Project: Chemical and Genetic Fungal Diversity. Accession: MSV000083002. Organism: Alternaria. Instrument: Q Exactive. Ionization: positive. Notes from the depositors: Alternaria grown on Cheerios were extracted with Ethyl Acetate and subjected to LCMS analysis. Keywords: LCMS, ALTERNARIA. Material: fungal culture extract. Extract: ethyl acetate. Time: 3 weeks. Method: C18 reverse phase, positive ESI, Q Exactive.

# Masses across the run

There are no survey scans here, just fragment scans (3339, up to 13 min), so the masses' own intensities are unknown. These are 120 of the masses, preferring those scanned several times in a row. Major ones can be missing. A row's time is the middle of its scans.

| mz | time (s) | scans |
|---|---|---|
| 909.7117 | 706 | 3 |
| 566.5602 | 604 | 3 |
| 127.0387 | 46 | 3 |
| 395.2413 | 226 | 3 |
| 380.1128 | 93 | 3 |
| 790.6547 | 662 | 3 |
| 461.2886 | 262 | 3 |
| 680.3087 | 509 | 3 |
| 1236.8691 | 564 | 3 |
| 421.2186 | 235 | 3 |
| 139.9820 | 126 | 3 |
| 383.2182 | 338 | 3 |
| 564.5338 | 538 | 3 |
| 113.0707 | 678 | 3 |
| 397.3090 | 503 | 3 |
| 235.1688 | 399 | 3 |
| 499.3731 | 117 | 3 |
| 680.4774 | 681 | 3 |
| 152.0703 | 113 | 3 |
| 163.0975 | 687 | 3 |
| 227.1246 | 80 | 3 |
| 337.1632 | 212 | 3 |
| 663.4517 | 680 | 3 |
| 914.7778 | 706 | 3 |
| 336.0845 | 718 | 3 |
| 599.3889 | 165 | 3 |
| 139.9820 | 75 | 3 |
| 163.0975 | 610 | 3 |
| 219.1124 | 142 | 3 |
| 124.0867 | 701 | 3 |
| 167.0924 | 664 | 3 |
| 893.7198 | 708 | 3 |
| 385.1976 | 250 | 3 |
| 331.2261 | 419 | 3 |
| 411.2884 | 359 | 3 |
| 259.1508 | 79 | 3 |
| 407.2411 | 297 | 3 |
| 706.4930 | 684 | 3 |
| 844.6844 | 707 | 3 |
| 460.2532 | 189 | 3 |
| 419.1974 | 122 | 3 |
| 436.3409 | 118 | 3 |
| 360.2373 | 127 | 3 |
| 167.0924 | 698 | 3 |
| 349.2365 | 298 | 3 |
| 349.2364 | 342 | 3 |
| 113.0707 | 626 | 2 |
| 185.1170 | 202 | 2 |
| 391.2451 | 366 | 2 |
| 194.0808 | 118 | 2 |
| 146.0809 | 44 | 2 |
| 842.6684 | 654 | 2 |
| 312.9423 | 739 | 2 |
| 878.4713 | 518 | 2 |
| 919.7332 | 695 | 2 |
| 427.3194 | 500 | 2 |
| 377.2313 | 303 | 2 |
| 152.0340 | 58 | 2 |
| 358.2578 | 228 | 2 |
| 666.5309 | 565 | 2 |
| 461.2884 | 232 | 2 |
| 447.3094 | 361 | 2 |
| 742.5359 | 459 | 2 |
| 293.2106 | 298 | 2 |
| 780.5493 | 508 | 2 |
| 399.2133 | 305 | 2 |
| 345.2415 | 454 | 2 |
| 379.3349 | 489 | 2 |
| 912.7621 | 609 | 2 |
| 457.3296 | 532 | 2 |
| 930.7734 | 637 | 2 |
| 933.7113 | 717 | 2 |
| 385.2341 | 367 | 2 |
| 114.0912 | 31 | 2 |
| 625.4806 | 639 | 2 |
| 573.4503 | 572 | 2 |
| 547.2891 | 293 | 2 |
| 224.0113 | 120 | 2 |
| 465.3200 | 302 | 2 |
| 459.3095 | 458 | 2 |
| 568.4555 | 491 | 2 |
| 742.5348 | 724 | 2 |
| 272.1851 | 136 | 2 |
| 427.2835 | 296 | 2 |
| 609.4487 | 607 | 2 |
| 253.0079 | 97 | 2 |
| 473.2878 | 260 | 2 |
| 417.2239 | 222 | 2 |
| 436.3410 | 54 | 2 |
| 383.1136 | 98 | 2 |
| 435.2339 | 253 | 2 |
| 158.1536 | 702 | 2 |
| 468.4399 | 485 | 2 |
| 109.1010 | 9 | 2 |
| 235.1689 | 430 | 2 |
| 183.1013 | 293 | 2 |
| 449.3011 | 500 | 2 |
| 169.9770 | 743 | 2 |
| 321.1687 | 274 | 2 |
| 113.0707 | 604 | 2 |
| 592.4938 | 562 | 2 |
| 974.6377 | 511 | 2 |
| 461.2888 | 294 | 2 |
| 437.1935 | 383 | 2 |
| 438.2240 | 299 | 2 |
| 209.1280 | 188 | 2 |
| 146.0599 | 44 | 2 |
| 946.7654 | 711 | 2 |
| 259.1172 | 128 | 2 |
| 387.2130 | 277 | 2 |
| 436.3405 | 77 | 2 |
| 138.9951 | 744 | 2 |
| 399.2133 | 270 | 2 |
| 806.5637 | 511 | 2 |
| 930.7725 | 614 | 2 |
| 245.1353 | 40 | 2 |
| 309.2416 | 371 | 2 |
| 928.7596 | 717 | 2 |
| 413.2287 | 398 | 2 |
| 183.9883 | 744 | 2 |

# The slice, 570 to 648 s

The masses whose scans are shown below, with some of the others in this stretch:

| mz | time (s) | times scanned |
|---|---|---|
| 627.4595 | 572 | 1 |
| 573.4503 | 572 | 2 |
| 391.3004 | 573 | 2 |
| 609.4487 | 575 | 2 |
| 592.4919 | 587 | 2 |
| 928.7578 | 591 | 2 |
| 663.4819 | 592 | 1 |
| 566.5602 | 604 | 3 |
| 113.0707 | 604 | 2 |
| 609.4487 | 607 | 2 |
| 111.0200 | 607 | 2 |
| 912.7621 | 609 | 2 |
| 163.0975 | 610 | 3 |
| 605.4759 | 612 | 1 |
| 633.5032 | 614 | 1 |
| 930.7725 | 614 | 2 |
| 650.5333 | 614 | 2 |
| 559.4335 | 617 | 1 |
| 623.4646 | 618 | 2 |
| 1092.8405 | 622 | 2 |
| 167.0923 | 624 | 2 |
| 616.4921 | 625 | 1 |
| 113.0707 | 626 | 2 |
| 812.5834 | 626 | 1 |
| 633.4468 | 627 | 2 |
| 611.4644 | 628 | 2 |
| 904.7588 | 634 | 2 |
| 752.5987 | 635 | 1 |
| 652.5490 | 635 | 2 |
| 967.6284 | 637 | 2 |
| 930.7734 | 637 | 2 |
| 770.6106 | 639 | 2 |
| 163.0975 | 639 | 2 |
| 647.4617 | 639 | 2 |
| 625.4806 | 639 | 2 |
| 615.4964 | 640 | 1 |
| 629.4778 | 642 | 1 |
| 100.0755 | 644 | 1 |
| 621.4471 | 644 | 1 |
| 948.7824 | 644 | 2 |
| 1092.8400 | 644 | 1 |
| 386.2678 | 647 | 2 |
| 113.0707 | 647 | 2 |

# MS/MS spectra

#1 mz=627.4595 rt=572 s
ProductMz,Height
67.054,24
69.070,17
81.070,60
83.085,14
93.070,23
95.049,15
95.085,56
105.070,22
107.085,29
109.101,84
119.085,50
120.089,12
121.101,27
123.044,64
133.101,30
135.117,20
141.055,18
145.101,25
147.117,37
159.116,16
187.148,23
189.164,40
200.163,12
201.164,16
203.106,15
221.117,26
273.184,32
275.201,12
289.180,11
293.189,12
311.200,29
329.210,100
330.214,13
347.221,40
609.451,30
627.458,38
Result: Best ion formula, uncertain: C39H63O6+.
Peaks: 627.458 precursor; 609.451 C39H61O5+; 347.221 C21H31O4+; 329.210 C21H29O3+; 311.200 C21H27O2+; 293.189 C21H25O+; 273.184 C18H25O2+; 221.117 C13H17O3+; 203.106 C13H15O2+; 201.164 C15H21+; 189.164 C14H21+; 187.148 C14H19+; 159.116 C12H15+; 147.117 C11H15+; 145.101 C11H13+; 141.055 C7H9O3+; 135.117 C10H15+; 133.101 C10H13+; 123.044 C7H7O2+; 119.085 C9H11+; 109.101 C8H13+; 107.085 C8H11+; 105.070 C8H9+; 95.085 C7H11+; 95.049 C6H7O+; 93.070 C7H9+; 83.085 C6H11+; 81.070 C6H9+; 69.070 C5H9+; 67.054 C5H7+

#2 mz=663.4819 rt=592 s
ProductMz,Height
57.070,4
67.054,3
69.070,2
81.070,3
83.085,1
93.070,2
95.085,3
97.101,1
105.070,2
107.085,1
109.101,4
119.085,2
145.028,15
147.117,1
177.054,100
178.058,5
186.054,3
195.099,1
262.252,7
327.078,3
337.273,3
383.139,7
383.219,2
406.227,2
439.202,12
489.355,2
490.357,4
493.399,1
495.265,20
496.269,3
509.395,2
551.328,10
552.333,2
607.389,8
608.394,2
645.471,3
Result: Likely formula C39H66O8 ([M+H]+, ion C39H67O8+). Likely class: Cinnamic acids and derivatives. This scan alone may not settle the call.
Peaks: 177.054 C10H9O3+; 145.028 C9H5O2+
Candidates for C39H66O8 [M+H]+, with the chance of each: COc1cc(C=CC(=O)OCCCCCCCCCCCCCCCCCCCCCCCCCC(=O)OCC(O)CO)ccc1O: 42%; something else: 58%

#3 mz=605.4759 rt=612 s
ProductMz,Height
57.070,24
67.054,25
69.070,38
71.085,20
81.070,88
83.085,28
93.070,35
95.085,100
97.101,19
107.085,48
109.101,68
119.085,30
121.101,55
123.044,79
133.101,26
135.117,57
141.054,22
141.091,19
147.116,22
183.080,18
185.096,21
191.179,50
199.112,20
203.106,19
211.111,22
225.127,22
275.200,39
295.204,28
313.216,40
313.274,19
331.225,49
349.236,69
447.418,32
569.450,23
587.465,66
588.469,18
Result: Likely formula C37H64O6 ([M+H]+, ion C37H65O6+). Likely class: Prenol lipids.
Peaks: 587.465 C37H63O5+; 447.418 C30H55O2+; 349.236 C21H33O4+; 331.225 C21H31O3+; 313.216 C21H29O2+; 295.204 C21H27O+; 275.200 C18H27O2+; 225.127 C16H17O+; 211.111 C15H15O+; 203.106 C13H15O2+; 199.112 C14H15O+; 191.179 C14H23+; 185.096 C13H13O+; 183.080 C13H11O+; 147.116 C11H15+; 141.091 C8H13O2+; 141.054 C7H9O3+; 135.117 C10H15+; 133.101 C10H13+; 123.044 C7H7O2+; 119.085 C9H11+; 109.101 C8H13+; 107.085 C8H11+; 97.101 C7H13+; 95.085 C7H11+; 93.070 C7H9+; 83.085 C6H11+; 81.070 C6H9+; 71.085 C5H11+; 69.070 C5H9+; 67.054 C5H7+; 57.070 C4H9+

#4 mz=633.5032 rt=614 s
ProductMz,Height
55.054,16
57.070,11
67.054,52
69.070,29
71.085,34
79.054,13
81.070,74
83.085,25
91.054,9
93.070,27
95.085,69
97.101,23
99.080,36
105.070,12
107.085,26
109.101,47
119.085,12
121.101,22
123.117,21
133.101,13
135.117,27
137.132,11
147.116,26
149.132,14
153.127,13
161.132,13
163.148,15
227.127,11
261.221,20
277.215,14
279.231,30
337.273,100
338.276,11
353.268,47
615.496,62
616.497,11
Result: Small ions: 163.148 C12H19+, 161.132 C12H17+, 153.127 C10H17O+, 149.132 C11H17+, 147.116 C11H15+, 137.132 C10H17+, 135.117 C10H15+, 133.101 C10H13+, 123.117 C9H15+, 119.085 C9H11+, 109.101 C8H13+, 107.085 C8H11+, 105.070 C8H9+, 99.080 C6H11O+, 97.101 C7H13+, 95.085 C7H11+, 93.070 C7H9+, 91.054 C7H7+, 83.085 C6H11+, 81.070 C6H9+, 79.054 C6H7+, 71.085 C5H11+, 69.070 C5H9+, 67.054 C5H7+, 57.070 C4H9+, 55.054 C4H7+. Formula candidates: C37H70NaO6+, score 0.19. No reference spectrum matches.

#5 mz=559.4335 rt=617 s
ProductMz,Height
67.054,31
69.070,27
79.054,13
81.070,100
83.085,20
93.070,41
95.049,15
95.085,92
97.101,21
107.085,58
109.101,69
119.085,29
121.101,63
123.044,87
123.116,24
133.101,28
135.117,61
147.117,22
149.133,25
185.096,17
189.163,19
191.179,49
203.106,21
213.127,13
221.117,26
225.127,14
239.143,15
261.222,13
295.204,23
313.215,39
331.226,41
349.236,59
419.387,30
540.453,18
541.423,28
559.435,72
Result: Composition C35H59O5+; not identified further.
Peaks: 559.435 precursor; 541.423 C35H57O4+; 419.387 C28H51O2+; 349.236 C21H33O4+; 331.226 C21H31O3+; 313.215 C21H29O2+; 239.143 C17H19O+; 225.127 C16H17O+; 221.117 C13H17O3+; 213.127 C15H17O+; 203.106 C13H15O2+; 191.179 C14H23+; 189.163 C14H21+; 185.096 C13H13O+; 149.133 C11H17+; 147.117 C11H15+; 135.117 C10H15+; 133.101 C10H13+; 123.116 C9H15+; 123.044 C7H7O2+; 119.085 C9H11+; 109.101 C8H13+; 107.085 C8H11+; 97.101 C7H13+; 95.085 C7H11+; 95.049 C6H7O+; 93.070 C7H9+; 83.085 C6H11+; 81.070 C6H9+; 79.054 C6H7+; 69.070 C5H9+; 67.054 C5H7+

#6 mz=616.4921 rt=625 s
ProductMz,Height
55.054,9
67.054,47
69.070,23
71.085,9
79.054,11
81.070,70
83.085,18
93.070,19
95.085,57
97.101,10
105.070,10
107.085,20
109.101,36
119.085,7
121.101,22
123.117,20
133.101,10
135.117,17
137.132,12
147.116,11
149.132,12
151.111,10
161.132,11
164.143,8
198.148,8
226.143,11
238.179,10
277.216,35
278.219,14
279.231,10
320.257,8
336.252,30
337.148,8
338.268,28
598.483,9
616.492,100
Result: Best ion formula, uncertain: C38H66NO5+.
Peaks: 616.492 precursor; 598.483 C38H64NO4+; 338.268 C20H36NO3+; 336.252 C20H34NO3+; 320.257 C20H34NO2+; 279.231 C18H31O2+; 277.216 C18H29O2+; 238.179 C14H24NO2+; 226.143 C12H20NO3+; 198.148 C11H20NO2+; 164.143 C11H18N+; 161.132 C12H17+; 151.111 C10H15O+; 149.132 C11H17+; 147.116 C11H15+; 137.132 C10H17+; 135.117 C10H15+; 133.101 C10H13+; 123.117 C9H15+; 119.085 C9H11+; 109.101 C8H13+; 107.085 C8H11+; 105.070 C8H9+; 97.101 C7H13+; 95.085 C7H11+; 93.070 C7H9+; 83.085 C6H11+; 81.070 C6H9+; 79.054 C6H7+; 71.085 C5H11+; 69.070 C5H9+; 67.054 C5H7+; 55.054 C4H7+

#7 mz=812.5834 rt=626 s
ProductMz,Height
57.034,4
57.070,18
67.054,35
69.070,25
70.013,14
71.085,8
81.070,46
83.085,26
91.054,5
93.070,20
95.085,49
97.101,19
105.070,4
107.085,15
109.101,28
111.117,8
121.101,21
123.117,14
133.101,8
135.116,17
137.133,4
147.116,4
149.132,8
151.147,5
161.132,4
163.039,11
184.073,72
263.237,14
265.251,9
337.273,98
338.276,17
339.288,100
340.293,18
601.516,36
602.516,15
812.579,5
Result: Small ions: 149.132 C11H17+, 135.116 C10H15+, 133.101 C10H13+, 123.117 C9H15+, 111.117 C8H15+, 109.101 C8H13+, 107.085 C8H11+, 97.101 C7H13+, 95.085 C7H11+, 93.070 C7H9+, 83.085 C6H11+, 81.070 C6H9+, 71.085 C5H11+, 69.070 C5H9+, 67.054 C5H7+, 57.070 C4H9+. No formula scored well. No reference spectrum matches.

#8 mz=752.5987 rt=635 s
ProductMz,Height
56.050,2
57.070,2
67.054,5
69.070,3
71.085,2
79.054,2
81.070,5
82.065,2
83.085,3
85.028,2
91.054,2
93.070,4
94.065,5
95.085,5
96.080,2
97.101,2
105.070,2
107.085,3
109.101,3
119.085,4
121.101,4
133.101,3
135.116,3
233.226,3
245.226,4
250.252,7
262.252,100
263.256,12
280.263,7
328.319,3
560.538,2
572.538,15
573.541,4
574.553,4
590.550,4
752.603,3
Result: Best ion formula, uncertain: C44H82NO8+. Likely class: Sphingolipids.
Peaks: 752.603 precursor; 574.553 C38H72NO2+; 572.538 C38H70NO2+; 280.263 C18H34NO+; 262.252 C18H32N+; 250.252 C17H32N+; 245.226 C18H29+; 95.085 C7H11+; 94.065 C6H8N+; 81.070 C6H9+; 67.054 C5H7+

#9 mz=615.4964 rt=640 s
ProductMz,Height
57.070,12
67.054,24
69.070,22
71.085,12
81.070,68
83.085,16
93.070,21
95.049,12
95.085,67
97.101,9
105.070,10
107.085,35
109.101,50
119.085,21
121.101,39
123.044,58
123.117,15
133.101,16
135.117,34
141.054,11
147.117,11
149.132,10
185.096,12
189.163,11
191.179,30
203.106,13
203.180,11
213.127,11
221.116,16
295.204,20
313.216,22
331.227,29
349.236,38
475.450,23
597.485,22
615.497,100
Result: Composition C39H67O5+; not identified further. This scan alone may not settle the call.
Peaks: 615.497 precursor; 597.485 C39H65O4+; 475.450 C32H59O2+; 349.236 C21H33O4+; 331.227 C21H31O3+; 313.216 C21H29O2+; 221.116 C13H17O3+; 213.127 C15H17O+; 203.180 C15H23+; 203.106 C13H15O2+; 191.179 C14H23+; 189.163 C14H21+; 185.096 C13H13O+; 149.132 C11H17+; 147.117 C11H15+; 141.054 C7H9O3+; 135.117 C10H15+; 133.101 C10H13+; 123.117 C9H15+; 123.044 C7H7O2+; 119.085 C9H11+; 109.101 C8H13+; 107.085 C8H11+; 105.070 C8H9+; 97.101 C7H13+; 95.085 C7H11+; 95.049 C6H7O+; 93.070 C7H9+; 83.085 C6H11+; 81.070 C6H9+; 71.085 C5H11+; 69.070 C5H9+; 67.054 C5H7+; 57.070 C4H9+

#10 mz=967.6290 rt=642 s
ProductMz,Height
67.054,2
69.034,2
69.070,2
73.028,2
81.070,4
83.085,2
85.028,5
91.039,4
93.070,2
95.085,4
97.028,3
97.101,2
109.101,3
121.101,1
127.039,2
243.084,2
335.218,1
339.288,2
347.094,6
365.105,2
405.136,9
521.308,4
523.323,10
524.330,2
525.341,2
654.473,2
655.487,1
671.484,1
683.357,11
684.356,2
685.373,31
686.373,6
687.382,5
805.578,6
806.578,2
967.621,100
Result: Mass differences fit C6H10O5 to 805.578. Small ions: 127.039 C6H7O3+, 109.101 C8H13+, 97.101 C7H13+, 97.028 C5H5O2+, 95.085 C7H11+, 91.039 C3H7O3+, 85.028 C4H5O2+, 83.085 C6H11+, 81.070 C6H9+, 73.028 C3H5O2+, 69.070 C5H9+, 69.034 C4H5O+, 67.054 C5H7+. No formula scored well. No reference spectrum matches.

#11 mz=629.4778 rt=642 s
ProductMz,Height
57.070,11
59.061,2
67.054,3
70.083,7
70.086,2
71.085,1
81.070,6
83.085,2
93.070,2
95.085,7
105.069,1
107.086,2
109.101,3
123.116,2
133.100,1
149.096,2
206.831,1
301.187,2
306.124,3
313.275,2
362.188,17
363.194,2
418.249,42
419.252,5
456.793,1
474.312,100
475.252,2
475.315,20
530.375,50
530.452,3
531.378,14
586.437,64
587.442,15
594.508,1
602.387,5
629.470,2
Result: Small ions: 95.085 C7H11+, 81.070 C6H9+, 57.070 C4H9+. No formula scored well. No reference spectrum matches.

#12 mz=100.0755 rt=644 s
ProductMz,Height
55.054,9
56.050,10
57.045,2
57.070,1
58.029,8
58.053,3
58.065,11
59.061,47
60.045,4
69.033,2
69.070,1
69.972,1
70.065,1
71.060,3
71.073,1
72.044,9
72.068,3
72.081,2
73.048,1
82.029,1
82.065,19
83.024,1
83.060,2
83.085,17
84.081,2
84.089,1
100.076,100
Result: Composition C5H10NO+; not identified further.
Peaks: 100.076 precursor; 82.065 C5H8N+; 72.081 C4H10N+; 72.044 C3H6NO+; 60.045 C2H6NO+; 58.065 C3H8N+; 58.029 C2H4NO+; 56.050 C3H6N+; 55.054 C4H7+

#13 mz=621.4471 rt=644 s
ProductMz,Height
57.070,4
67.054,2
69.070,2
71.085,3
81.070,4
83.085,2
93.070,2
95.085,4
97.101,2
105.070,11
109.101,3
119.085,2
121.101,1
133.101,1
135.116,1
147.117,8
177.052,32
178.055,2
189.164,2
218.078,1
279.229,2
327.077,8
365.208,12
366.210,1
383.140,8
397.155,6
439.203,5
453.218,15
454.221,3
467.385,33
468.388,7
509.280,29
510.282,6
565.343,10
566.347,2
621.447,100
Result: Likely formula C38H62O5 ([M+Na]+, ion C38H62NaO5+).
Peaks: 621.447 precursor; 467.385 C30H52NaO2+; 365.208 C22H30NaO3+; 279.229 C16H32NaO2+; 189.164 C14H21+; 177.052 C8H10NaO3+; 147.117 C11H15+; 119.085 C9H11+; 109.101 C8H13+; 105.070 C8H9+; 97.101 C7H13+; 95.085 C7H11+; 93.070 C7H9+; 83.085 C6H11+; 81.070 C6H9+; 71.085 C5H11+; 69.070 C5H9+; 67.054 C5H7+; 57.070 C4H9+

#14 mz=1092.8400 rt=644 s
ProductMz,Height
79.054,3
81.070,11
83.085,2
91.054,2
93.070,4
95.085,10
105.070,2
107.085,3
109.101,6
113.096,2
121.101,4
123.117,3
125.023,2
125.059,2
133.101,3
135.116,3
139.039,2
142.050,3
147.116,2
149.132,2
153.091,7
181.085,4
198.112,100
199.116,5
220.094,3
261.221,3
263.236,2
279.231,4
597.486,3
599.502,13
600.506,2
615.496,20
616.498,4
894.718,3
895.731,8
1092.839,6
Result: Small ions: 153.091 C9H13O2+, 109.101 C8H13+, 95.085 C7H11+, 81.070 C6H9+. No formula scored well. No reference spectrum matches.

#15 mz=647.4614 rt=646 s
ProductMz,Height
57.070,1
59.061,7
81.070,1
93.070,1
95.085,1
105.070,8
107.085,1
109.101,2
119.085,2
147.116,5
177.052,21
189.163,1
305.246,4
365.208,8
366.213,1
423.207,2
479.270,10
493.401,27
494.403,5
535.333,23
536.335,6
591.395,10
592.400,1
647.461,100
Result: Likely formula C40H64O5 ([M+Na]+, ion C40H64NaO5+). This ion alone may not settle the call.
Peaks: 647.461 precursor; 493.401 C32H54NaO2+; 365.208 C22H30NaO3+; 177.052 C8H10NaO3+; 147.116 C11H15+; 119.085 C9H11+; 109.101 C8H13+; 105.070 C8H9+

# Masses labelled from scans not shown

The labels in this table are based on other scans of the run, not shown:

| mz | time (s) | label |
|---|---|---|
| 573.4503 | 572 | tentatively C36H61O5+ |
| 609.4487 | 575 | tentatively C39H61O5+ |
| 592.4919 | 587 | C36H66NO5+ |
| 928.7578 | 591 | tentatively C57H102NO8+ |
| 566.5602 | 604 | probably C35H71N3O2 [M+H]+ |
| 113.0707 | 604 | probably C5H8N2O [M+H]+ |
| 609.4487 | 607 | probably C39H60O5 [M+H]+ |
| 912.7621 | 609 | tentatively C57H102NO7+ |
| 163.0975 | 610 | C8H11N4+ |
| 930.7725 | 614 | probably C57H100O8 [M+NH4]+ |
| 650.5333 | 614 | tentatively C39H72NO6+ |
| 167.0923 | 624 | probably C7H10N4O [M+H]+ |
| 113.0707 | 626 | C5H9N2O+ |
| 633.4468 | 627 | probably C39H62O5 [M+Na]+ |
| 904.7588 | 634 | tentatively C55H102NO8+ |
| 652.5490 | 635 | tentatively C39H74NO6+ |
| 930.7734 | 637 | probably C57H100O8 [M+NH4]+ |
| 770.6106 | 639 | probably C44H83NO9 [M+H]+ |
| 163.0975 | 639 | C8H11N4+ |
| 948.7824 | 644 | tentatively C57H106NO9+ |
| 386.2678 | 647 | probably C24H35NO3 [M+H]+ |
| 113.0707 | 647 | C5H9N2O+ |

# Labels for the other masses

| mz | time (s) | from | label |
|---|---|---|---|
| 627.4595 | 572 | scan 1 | tentatively C39H63O6+ |
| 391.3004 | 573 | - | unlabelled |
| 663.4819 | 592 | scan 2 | probably C39H66O8 [M+H]+ |
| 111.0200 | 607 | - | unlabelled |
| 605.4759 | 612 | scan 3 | probably C37H64O6 [M+H]+ |
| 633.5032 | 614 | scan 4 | unlabelled |
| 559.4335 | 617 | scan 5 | C35H59O5+ |
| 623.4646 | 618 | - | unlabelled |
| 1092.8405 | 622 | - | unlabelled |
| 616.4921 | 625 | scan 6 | tentatively C38H66NO5+ |
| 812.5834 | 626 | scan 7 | unlabelled |
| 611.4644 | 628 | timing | probably [M+H]+ of the molecule that gives 633.4468 (C39H62O5) |
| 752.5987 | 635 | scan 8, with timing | probably [M+H-H2O]+ of the molecule that gives 770.6106 (C44H83NO9) |
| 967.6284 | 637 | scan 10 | unlabelled |
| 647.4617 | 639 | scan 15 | probably C40H64O5 [M+Na]+ |
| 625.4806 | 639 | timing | probably [M+H]+ of the molecule that gives 647.4617 (C40H64O5) |
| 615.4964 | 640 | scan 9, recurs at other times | probably C39H67O5+ (perhaps background, or a peak's tail) |
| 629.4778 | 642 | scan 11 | unlabelled |
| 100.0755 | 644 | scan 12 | C5H10NO+ |
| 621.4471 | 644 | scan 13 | probably C38H62O5 [M+Na]+ |
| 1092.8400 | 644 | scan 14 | unlabelled |

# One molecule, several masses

- At 627 s, 2 masses probably come from one molecule, C39H62O5: 633.4468 [M+Na]+ and 611.4644 [M+H]+.
- At 639 s, 2 masses probably come from one molecule, C44H83NO9: 770.6106 [M+H]+ and 752.5987 [M+H-H2O]+.
- At 639 s, 2 masses probably come from one molecule, C40H64O5: 647.4617 [M+Na]+ and 625.4806 [M+H]+.